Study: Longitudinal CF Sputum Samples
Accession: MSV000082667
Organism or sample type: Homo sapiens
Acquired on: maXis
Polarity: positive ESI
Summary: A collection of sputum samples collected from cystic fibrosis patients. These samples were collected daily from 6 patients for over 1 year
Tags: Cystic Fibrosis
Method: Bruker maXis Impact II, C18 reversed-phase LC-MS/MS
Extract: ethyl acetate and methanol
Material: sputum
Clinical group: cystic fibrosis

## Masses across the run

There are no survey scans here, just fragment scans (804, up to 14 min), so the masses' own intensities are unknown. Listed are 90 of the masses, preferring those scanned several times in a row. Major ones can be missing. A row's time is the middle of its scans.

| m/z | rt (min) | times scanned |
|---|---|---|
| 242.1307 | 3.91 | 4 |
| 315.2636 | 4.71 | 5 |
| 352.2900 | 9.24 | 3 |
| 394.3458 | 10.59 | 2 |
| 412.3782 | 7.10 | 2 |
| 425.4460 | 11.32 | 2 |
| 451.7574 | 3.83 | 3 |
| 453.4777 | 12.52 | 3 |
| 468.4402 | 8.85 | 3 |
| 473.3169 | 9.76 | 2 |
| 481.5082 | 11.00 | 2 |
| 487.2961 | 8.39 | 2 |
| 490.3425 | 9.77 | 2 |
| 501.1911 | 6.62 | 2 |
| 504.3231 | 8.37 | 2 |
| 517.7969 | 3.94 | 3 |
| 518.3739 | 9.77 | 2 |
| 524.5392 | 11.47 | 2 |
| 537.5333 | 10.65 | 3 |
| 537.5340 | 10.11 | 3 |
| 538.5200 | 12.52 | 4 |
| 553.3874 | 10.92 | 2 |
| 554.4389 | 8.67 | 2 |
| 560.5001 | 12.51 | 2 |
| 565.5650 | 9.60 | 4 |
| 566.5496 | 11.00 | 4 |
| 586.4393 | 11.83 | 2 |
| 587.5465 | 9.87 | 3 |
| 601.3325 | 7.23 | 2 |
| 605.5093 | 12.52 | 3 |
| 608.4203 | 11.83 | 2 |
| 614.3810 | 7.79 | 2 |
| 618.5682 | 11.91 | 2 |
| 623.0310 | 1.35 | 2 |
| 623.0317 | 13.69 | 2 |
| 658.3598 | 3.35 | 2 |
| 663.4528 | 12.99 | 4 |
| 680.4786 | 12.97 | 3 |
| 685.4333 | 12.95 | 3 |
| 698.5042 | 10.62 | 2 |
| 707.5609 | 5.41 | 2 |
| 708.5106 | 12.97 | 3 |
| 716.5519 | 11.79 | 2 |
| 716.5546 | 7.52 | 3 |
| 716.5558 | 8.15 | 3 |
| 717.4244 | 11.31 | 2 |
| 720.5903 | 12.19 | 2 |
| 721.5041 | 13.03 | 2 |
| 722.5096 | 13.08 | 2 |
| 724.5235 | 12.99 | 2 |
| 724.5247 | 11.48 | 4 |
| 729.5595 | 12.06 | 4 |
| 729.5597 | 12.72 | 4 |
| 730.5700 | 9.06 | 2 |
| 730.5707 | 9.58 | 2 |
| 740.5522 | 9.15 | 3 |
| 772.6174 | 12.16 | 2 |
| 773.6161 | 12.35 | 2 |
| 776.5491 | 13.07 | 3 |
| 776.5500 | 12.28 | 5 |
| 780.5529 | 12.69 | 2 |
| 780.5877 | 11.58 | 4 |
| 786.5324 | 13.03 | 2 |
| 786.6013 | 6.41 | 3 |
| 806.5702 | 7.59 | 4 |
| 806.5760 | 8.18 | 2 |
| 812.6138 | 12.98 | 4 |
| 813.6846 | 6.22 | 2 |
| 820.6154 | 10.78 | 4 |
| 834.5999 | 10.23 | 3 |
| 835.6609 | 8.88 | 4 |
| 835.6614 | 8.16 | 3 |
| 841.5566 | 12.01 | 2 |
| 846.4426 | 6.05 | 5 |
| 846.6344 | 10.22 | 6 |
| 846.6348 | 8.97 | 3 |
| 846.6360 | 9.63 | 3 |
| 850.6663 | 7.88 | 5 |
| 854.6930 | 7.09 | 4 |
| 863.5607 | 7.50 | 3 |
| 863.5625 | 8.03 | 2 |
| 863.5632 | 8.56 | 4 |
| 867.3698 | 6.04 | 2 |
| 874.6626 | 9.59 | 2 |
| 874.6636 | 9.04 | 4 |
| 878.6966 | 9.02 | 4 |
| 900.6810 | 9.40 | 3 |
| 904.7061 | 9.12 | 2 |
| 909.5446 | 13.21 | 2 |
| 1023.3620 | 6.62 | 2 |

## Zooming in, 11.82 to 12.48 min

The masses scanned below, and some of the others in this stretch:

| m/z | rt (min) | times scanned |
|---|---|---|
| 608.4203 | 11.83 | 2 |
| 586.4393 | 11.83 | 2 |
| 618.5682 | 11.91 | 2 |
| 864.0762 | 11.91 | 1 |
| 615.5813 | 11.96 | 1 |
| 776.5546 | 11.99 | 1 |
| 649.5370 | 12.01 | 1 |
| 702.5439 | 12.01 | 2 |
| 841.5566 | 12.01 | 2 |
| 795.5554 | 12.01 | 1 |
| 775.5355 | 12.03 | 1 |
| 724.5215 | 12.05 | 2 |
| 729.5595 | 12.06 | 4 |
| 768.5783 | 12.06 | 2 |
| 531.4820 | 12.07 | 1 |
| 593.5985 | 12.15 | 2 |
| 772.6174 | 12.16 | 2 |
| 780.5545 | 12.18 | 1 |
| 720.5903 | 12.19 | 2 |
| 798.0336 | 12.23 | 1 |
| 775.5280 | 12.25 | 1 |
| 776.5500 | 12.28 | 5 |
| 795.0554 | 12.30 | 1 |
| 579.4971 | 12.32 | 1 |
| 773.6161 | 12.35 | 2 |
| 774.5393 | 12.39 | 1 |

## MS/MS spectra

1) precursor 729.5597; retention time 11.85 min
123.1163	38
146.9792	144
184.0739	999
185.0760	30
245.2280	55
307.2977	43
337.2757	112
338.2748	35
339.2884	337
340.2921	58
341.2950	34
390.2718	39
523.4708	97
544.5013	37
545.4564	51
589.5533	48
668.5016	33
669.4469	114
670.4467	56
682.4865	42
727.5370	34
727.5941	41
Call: Best ion formula, uncertain: C41H79NO7P+. The selected precursor is its M+1 isotope peak. Confidence 0.53.

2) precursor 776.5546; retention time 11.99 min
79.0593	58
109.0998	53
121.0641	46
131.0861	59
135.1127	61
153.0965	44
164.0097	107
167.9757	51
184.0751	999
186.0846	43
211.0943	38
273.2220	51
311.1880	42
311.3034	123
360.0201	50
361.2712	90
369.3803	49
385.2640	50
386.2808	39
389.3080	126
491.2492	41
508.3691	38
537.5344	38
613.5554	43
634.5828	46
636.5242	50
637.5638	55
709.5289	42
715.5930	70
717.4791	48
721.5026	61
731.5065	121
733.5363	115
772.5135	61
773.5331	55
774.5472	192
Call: Best ion formula, uncertain: C45H79NO7P+. A better scan would help confirm this. Confidence 0.73.
Peak assignments:
131.0861 C10H11+
273.2220 C19H29O+
389.3080 C25H41O3+
613.5554 C41H73O3+
731.5065 C43H72O7P+

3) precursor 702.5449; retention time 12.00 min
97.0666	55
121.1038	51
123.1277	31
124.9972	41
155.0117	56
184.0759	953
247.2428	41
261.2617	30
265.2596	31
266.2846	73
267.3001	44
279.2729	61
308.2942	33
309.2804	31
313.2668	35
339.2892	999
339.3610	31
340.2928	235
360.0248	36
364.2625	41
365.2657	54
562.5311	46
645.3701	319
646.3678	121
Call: Ion formula C39H77NO7P+; adduct and structure open. Confidence 1.00. Likely class: Glycerophospholipids.
Peak assignments:
155.0117 C3H8O5P+
247.2428 C18H31+
266.2846 C18H36N+
339.2892 C21H39O3+
562.5311 C33H73NO3P+

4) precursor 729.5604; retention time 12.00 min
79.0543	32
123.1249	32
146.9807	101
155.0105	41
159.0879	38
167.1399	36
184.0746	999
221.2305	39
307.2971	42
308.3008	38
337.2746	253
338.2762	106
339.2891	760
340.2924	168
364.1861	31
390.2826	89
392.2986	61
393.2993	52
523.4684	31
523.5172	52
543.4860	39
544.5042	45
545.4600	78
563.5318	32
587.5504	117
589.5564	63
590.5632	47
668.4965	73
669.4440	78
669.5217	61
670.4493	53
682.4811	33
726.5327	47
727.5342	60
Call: Likely the lipid PE O-36:3 (C41H78NO7P, [M+H]+). The selected precursor is its M+1 isotope peak. Confidence 0.72.

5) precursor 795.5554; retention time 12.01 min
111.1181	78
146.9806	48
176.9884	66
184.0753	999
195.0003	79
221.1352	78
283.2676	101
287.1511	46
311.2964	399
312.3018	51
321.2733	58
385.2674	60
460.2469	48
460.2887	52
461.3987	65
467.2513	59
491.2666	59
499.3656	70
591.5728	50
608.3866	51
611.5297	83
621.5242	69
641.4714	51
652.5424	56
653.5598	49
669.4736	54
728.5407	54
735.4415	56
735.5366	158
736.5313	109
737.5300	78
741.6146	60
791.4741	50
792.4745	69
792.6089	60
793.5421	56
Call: Mass differences fit C2H4O2 to 735.5366. By mass alone: 111.1181 C8H15+.

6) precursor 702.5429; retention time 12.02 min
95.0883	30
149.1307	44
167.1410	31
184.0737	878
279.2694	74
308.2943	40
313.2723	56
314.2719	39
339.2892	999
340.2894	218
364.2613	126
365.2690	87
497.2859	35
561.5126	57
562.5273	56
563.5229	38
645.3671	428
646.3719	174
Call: Ion formula C39H77NO7P+; adduct and structure open. Confidence 1.00. Likely class: Glycerophospholipids.
Peak assignments:
279.2694 C19H35O+
308.2943 C20H38NO+
339.2892 C21H39O3+
364.2613 C18H39NO4P+
365.2690 C22H37O4+

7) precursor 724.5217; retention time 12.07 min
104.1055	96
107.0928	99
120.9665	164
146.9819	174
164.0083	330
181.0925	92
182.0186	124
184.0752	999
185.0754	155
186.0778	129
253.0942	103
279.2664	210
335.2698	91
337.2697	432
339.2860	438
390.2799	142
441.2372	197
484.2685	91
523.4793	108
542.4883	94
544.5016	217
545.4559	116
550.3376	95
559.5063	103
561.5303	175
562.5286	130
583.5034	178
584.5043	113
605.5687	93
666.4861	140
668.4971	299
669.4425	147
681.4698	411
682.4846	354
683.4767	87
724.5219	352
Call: Ion formula C41H75NO7P+; adduct and structure open. A better scan would help confirm this.

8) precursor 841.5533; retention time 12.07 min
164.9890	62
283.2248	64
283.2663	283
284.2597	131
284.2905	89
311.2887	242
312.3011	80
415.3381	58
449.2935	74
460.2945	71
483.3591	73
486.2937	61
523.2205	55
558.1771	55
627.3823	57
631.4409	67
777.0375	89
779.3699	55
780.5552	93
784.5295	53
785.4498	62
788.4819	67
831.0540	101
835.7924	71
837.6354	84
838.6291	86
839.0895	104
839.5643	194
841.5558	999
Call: Best ion formula, uncertain: C48H83KO7P+. This ion alone may not settle the call.

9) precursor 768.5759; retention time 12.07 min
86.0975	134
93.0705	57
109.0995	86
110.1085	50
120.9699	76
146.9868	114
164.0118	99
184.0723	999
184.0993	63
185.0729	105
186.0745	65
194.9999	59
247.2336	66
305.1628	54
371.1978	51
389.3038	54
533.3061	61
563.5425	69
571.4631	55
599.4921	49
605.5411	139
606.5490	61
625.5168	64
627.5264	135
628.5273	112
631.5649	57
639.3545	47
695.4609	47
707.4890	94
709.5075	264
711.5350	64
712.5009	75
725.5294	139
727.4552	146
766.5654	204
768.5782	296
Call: Mass differences fit C3H9N to 709.5075. By mass alone: 93.0705 C7H9+, 86.0975 C5H12N+.

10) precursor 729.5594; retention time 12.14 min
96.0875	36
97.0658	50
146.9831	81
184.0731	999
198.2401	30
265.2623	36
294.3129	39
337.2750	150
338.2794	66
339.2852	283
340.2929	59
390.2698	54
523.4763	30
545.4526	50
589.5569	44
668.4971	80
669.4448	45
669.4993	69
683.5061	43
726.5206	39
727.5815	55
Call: A weak lead: PE O-36:3, C41H78NO7P, [M+H]+. The selected precursor is its M+1 isotope peak. Confidence 0.58.

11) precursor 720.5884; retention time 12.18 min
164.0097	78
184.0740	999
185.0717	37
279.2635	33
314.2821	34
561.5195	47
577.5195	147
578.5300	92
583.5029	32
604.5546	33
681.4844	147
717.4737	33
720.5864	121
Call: [M+H]+ of PC O-32:0, C40H82NO7P (rule-based lipid annotation).
Peak assignments:
577.5195 C37H69O4+
578.5300 C33H73NO4P+
720.5864 C40H83NO7P+ precursor

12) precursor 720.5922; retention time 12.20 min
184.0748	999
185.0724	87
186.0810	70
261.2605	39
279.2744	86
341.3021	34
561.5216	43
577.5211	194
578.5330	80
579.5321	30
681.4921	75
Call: Lipid: PC O-32:0 (C40H82NO7P, [M+H]+).
Peak assignments:
577.5211 C37H69O4+
578.5330 C33H73NO4P+

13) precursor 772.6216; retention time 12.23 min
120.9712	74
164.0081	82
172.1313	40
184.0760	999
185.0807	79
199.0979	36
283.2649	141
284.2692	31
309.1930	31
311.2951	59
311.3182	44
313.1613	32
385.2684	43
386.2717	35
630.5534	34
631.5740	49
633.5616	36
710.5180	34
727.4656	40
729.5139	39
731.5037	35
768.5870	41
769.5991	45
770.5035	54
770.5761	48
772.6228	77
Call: Likely the lipid PC O-36:2 (C44H86NO7P, [M+H]+). Confidence 0.78.
Peak assignments:
283.2649 C18H35O2+
311.2951 C20H39O2+
772.6228 C44H87NO7P+ precursor

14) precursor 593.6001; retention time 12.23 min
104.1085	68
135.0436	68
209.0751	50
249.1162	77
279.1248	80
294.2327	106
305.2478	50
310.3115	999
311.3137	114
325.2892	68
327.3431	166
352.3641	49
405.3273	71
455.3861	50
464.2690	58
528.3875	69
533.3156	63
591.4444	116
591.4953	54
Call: Best ion formula, uncertain: C38H77N2O2+. A better scan would help confirm this. Confidence 0.64.
Peak assignments:
305.2478 C20H33O2+
310.3115 C20H40NO+
325.2892 C24H37+
Chance of each structure for C38H76N2O2 [M+H]+:
0.31 CCCCCCCCCCCCCCCCCC(=O)NCCNC(=O)CCCCCCCCCCCCCCCCC
0.69 none of these

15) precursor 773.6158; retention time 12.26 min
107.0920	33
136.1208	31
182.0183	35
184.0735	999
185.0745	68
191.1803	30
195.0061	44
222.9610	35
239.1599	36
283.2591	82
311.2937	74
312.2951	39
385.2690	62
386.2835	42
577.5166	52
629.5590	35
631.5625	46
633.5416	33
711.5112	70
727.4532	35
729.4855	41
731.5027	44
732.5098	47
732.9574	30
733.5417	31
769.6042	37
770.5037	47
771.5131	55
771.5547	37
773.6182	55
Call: Ion C43H86N2O7P+, likely [M+H]+ of C43H85N2O7P; structure open. Confidence 0.91. Likely class: Glycerophospholipids.
Peak assignments:
195.0061 C5H8O6P+
311.2937 C20H39O2+

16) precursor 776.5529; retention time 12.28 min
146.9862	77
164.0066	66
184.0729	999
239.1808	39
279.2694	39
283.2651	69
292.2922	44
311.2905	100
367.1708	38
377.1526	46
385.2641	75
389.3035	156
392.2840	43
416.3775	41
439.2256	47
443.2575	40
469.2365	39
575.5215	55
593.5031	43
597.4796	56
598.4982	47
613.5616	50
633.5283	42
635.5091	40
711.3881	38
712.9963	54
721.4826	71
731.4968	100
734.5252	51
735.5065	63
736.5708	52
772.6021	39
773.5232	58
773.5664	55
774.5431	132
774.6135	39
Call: Best ion formula, uncertain: C45H79NO7P+.
Peak assignments:
283.2651 C18H35O2+
416.3775 C24H50NO4+
439.2256 C23H36O6P+
443.2575 C23H40O6P+
635.5091 C42H67O4+

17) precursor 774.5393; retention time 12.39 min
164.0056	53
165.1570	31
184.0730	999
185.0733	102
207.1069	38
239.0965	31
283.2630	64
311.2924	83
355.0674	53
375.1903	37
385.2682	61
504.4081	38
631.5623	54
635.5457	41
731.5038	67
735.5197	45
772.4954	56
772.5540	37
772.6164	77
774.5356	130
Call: Best ion formula, uncertain: C45H77NO7P+. A better scan would help confirm this. Confidence 0.76.
Peak assignments:
283.2630 C18H35O2+
635.5457 C43H71O3+
731.5038 C43H72O7P+

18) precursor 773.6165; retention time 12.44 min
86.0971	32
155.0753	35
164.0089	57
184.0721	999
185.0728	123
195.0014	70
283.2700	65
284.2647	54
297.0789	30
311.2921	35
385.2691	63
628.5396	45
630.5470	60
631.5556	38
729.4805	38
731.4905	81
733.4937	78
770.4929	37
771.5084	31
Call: Ion C43H86N2O7P+, likely [M+H]+ of C43H85N2O7P; structure open.

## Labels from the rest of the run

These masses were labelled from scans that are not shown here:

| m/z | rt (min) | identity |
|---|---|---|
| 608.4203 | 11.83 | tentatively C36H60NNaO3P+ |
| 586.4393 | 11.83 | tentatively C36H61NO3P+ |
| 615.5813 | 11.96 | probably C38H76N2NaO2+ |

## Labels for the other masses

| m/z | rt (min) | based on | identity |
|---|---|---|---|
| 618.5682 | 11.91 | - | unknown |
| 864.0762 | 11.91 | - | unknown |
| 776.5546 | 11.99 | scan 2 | tentatively C45H79NO7P+ |
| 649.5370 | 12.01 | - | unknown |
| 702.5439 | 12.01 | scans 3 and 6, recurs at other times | C39H77NO7P+ (perhaps background, or a peak's tail) |
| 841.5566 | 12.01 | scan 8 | tentatively C48H83KO7P+ |
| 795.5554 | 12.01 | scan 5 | unknown |
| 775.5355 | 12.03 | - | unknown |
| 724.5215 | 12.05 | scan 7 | probably C41H75NO7P+ |
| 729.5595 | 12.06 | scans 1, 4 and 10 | perhaps an isotope peak of C41H79NO7P+ |
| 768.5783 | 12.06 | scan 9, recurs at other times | unknown (perhaps background, or a peak's tail) |
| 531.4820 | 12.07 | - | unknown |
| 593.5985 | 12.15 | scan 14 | tentatively C38H77N2O2+ |
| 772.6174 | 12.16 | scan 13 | likely PC O-36:2, C44H86NO7P [M+H]+ |
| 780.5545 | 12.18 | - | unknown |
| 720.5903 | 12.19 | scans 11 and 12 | PC O-32:0, C40H82NO7P [M+H]+ |
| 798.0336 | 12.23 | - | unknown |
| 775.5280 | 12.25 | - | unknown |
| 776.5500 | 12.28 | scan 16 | tentatively C45H79NO7P+ |
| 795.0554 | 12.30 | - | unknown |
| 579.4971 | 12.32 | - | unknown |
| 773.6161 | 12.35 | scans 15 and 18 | probably C43H85N2O7P [M+H]+ |
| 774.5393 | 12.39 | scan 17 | tentatively C45H77NO7P+ |